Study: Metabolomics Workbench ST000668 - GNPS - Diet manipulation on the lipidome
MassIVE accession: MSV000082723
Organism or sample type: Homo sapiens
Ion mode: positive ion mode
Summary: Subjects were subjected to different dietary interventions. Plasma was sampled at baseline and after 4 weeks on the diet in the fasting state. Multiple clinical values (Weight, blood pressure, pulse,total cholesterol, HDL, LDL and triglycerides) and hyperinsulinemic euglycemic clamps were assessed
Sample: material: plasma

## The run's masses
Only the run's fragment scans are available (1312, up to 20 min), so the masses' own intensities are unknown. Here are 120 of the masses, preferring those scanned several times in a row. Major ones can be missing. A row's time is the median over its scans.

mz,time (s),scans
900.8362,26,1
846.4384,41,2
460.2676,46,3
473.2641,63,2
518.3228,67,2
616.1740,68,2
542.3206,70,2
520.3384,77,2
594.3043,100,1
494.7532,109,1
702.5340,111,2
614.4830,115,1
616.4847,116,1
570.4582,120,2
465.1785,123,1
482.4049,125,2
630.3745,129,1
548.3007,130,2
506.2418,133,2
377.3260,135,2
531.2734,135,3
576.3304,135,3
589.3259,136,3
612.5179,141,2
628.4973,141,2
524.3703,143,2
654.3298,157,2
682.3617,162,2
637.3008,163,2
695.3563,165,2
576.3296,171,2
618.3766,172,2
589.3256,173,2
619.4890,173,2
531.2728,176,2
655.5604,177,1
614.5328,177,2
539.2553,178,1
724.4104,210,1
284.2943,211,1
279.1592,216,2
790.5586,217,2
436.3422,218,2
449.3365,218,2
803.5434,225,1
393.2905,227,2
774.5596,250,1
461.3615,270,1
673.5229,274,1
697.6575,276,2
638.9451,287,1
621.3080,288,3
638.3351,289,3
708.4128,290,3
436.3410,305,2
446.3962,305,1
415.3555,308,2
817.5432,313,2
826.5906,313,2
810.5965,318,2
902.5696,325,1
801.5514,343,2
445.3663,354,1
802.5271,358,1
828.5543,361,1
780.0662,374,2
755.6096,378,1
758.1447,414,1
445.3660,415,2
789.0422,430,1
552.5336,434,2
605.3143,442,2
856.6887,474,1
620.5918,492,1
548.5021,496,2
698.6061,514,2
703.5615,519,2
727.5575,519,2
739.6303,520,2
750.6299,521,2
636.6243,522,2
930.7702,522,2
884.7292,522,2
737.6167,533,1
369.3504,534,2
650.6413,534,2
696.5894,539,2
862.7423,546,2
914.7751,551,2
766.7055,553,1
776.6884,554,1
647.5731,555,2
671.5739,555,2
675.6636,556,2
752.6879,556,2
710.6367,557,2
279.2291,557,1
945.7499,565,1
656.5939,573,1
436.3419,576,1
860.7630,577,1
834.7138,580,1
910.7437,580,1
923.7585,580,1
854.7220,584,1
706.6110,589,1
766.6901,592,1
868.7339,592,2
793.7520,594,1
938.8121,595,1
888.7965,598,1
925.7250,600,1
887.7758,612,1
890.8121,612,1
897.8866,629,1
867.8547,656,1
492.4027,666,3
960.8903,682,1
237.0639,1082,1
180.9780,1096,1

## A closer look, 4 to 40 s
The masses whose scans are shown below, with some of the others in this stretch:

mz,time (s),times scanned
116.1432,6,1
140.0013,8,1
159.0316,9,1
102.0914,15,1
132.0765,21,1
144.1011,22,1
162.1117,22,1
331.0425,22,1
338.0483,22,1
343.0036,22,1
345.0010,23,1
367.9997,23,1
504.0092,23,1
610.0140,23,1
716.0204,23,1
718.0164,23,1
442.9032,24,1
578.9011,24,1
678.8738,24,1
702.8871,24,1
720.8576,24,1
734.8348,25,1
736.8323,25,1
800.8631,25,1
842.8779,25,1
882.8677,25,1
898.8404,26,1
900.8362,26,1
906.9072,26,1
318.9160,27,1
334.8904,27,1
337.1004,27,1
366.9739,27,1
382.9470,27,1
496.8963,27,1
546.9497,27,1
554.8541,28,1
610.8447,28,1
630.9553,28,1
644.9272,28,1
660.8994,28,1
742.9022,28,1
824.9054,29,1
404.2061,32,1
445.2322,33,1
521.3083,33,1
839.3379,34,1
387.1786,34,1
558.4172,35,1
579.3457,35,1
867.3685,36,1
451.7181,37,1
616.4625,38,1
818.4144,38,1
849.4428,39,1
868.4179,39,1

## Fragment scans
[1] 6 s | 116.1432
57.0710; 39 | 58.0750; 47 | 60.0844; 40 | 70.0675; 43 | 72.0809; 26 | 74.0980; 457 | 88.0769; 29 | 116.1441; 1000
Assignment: Composition C7H18N+; not identified further. A better scan would help confirm this.

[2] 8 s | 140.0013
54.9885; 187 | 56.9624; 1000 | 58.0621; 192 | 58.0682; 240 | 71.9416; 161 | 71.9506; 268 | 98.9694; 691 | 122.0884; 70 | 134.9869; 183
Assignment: Likely inorganic or metal-containing ion. (p = 0.80)

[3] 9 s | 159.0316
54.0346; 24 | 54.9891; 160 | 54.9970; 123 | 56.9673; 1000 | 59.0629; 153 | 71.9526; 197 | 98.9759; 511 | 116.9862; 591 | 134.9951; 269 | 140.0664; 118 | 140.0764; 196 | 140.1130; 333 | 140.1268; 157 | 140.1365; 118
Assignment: Likely inorganic or metal-containing ion. (p = 0.80)

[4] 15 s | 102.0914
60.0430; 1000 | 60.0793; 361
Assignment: Ion formula probably C5H12NO+.

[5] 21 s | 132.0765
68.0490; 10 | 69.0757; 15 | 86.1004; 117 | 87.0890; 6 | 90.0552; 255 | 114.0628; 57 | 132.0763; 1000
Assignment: Likely Creatine, CN(CC(=O)O)C(=N)N (C4H9N3O2, [M+H]+). (p = 0.86).
Annotated peaks: 132.0763 = C4H10N3O2+ (precursor); 90.0552 = C3H8NO2+ (loss of CH2N2)
Possible structures for C4H9N3O2 [M+H]+ (probability): 0.86 Creatine, CN(CC(=O)O)C(=N)N; 0.14 other

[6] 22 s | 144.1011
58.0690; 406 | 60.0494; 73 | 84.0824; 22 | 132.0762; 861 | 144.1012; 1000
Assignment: Ion formula probably C7H14NO2+. Some main peaks are unassigned, so the spectrum may be mixed.

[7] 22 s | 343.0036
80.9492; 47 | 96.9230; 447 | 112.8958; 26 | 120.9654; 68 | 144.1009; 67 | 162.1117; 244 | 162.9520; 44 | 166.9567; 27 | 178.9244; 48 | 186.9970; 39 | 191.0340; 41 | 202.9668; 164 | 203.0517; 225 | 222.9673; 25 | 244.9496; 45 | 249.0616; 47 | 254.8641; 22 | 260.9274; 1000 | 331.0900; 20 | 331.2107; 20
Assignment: Likely inorganic or metal-containing ion. (p = 0.80)

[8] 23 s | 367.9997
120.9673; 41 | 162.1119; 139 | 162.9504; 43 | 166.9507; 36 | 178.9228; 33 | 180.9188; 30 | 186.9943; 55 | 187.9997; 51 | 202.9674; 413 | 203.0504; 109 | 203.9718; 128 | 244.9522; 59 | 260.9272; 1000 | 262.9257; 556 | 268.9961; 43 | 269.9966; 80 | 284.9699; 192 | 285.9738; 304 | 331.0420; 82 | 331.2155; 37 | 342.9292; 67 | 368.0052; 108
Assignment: Likely inorganic or metal-containing ion. (p = 0.80)

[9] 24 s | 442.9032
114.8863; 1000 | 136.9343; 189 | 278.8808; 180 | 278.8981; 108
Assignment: Likely inorganic or metal-containing ion. A better scan would help confirm this. (p = 0.76)

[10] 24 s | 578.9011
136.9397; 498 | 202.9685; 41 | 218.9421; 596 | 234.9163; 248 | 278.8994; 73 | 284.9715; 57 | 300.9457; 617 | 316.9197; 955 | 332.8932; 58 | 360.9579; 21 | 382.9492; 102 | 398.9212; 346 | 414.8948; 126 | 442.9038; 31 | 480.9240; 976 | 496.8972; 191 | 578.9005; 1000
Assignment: Likely inorganic or metal-containing ion. (p = 0.80)

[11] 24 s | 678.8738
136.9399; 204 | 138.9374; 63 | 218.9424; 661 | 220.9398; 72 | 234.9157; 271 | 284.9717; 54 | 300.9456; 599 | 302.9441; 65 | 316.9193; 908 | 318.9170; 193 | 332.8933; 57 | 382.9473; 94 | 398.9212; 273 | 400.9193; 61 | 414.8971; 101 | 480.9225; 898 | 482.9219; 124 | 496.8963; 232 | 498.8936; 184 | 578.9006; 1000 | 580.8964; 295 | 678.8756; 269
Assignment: Likely inorganic or metal-containing ion. (p = 0.80)

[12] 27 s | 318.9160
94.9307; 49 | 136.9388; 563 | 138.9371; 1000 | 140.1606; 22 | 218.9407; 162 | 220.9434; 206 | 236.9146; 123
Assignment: Likely inorganic or metal-containing ion. (p = 0.80)

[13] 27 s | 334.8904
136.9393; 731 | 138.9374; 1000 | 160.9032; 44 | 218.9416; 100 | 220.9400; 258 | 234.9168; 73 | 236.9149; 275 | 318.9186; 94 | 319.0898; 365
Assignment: Likely inorganic or metal-containing ion. (p = 0.80)

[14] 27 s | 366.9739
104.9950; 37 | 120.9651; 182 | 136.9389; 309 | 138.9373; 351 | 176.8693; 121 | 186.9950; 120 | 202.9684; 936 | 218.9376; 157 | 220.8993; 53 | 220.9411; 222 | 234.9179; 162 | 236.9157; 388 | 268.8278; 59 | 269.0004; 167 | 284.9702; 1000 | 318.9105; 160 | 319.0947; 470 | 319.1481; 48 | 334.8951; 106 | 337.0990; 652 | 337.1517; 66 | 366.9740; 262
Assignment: Likely inorganic or metal-containing ion. A better scan would help confirm this. (p = 0.75)

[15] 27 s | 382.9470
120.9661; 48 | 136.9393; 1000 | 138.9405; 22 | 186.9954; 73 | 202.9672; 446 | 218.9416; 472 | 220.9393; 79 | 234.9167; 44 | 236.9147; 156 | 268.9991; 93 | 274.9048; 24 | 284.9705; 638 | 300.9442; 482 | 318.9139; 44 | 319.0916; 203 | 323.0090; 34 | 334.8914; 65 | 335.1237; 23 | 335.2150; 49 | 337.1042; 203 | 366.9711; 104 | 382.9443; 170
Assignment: Likely inorganic or metal-containing ion. (p = 0.80)

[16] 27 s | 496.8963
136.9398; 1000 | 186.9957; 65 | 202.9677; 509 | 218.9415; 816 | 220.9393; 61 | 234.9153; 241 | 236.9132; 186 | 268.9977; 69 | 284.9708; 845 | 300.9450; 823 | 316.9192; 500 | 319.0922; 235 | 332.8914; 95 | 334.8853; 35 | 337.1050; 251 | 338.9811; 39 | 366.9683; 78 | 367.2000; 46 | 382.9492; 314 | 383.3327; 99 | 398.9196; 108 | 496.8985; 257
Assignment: Likely inorganic or metal-containing ion. (p = 0.80)

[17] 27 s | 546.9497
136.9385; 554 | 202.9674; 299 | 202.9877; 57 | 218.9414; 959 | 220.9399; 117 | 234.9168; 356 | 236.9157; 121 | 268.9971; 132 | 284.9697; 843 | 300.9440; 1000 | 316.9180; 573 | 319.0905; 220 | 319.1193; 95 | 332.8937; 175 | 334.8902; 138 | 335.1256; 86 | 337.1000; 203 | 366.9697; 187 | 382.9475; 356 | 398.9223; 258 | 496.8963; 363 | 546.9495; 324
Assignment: Likely inorganic or metal-containing ion. (p = 0.80)

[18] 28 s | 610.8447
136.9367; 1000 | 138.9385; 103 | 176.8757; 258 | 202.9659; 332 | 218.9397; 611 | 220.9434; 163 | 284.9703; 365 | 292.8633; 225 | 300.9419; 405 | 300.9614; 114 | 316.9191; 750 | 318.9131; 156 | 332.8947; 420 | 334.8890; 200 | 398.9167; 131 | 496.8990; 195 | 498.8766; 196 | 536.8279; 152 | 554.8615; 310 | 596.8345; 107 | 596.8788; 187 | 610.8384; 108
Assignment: Likely inorganic or metal-containing ion. A better scan would help confirm this. (p = 0.69)

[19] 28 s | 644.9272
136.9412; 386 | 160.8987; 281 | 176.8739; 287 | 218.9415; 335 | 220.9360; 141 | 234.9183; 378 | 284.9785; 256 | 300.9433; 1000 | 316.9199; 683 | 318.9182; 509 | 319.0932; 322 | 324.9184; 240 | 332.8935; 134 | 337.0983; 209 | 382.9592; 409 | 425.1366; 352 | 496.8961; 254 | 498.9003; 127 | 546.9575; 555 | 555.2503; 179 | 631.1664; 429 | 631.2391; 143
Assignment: Likely inorganic or metal-containing ion. A better scan would help confirm this. (p = 0.75)

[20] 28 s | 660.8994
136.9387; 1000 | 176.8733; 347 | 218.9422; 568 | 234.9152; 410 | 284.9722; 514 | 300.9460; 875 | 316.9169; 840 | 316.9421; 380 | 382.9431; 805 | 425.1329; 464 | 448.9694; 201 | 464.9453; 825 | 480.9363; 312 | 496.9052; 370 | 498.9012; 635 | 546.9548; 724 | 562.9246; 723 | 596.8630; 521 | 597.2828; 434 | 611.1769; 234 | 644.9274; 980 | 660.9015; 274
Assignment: Likely inorganic or metal-containing ion. A better scan would help confirm this. (p = 0.55)

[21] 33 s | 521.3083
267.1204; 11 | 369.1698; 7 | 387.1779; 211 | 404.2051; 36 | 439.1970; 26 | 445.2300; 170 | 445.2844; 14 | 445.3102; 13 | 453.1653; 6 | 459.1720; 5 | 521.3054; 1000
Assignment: Ion formula probably C24H50KO9+. A better scan would help confirm this.

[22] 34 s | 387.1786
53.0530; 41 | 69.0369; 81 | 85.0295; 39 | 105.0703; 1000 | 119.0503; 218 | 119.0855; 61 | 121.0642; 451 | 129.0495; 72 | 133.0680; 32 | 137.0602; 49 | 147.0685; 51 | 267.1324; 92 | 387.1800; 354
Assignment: Tentatively Cc1ccc(C2OC3COC(c4ccc(C)cc4)OC3C(C(O)CO)O2)cc1 (C22H26O6, [M+H]+). (p = 0.59).
Annotated peaks: 387.1800 = C22H27O6+ (precursor); 137.0602 = C8H9O2+; 121.0642 = C8H9O+; 119.0855 = C9H11+; 119.0503 = C8H7O+; 105.0703 = C8H9+
Possible structures for C22H26O6 [M+H]+ (probability): 0.59 Cc1ccc(C2OC3COC(c4ccc(C)cc4)OC3C(C(O)CO)O2)cc1; 0.05 Cc1ccc(COC2OC3COC(c4ccc(C)cc4)OC3C(O)C2O)cc1; 0.36 other

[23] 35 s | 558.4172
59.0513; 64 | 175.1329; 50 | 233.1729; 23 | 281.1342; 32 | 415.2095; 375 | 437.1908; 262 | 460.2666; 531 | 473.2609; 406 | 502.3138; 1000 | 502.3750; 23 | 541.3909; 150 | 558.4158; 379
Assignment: Ion formula probably C27H60NO10+. Some main peaks are unassigned, so the spectrum may be mixed.

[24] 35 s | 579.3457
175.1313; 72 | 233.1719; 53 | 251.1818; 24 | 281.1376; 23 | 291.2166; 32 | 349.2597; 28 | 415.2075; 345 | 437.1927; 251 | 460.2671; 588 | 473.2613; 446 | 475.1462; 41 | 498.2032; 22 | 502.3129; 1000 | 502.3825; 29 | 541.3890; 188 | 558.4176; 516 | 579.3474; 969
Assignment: Ion formula probably C27H56KO10+. This ion alone may not settle the call.

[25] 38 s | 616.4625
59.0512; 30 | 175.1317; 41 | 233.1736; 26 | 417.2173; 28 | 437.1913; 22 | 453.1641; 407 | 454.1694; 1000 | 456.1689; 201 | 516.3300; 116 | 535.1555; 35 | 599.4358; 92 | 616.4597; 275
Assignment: Ion formula probably C30H66NO11+. A better scan would help confirm this. Some main peaks are unassigned, so the spectrum may be mixed.

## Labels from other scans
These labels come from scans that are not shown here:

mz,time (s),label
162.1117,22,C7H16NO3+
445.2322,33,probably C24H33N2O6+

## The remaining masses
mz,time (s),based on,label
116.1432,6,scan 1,probably C7H18N+
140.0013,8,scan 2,probably an inorganic or metal-containing ion
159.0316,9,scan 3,probably an inorganic or metal-containing ion
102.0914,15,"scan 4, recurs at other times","tentatively C5H12NO+ (perhaps background, or a peak's tail)"
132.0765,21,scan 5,"likely Creatine, C4H9N3O2 [M+H]+"
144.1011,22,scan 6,tentatively C7H14NO2+ (the spectrum may be mixed)
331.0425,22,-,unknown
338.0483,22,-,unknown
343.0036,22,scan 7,probably an inorganic or metal-containing ion
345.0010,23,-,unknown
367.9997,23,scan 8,probably an inorganic or metal-containing ion
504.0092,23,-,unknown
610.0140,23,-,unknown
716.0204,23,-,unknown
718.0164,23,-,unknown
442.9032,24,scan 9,probably an inorganic or metal-containing ion
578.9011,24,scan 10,probably an inorganic or metal-containing ion
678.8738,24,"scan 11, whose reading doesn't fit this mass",unknown
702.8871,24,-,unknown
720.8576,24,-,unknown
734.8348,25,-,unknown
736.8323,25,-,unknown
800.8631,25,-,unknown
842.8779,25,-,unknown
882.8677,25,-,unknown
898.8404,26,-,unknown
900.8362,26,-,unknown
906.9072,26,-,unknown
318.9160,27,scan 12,probably an inorganic or metal-containing ion
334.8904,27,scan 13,probably an inorganic or metal-containing ion
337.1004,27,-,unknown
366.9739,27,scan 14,probably an inorganic or metal-containing ion
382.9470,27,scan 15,probably an inorganic or metal-containing ion
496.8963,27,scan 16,probably an inorganic or metal-containing ion
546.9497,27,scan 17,probably an inorganic or metal-containing ion
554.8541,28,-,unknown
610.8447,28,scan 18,probably an inorganic or metal-containing ion
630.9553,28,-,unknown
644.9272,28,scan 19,probably an inorganic or metal-containing ion
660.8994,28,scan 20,probably an inorganic or metal-containing ion
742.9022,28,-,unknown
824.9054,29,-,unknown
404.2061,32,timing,probably [M+NH4]+ of the molecule that gives 387.1786 (C22H26O6)
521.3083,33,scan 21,tentatively C24H50KO9+
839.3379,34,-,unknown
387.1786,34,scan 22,"tentatively Cc1ccc(C2OC3COC(c4ccc(C)cc4)OC3C(C(O)CO)O2)cc1, C22H26O6 [M+H]+"
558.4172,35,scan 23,tentatively C27H60NO10+ (the spectrum may be mixed)
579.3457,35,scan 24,tentatively C27H56KO10+
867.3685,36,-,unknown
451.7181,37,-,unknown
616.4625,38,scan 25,tentatively C30H66NO11+ (the spectrum may be mixed)
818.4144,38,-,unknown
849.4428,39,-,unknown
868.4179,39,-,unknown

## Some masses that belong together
- At 34 s, 2 masses probably come from one molecule, tentatively Cc1ccc(C2OC3COC(c4ccc(C)cc4)OC3C(C(O)CO)O2)cc1 (C22H26O6): 387.1786 [M+H]+ and 404.2061 [M+NH4]+.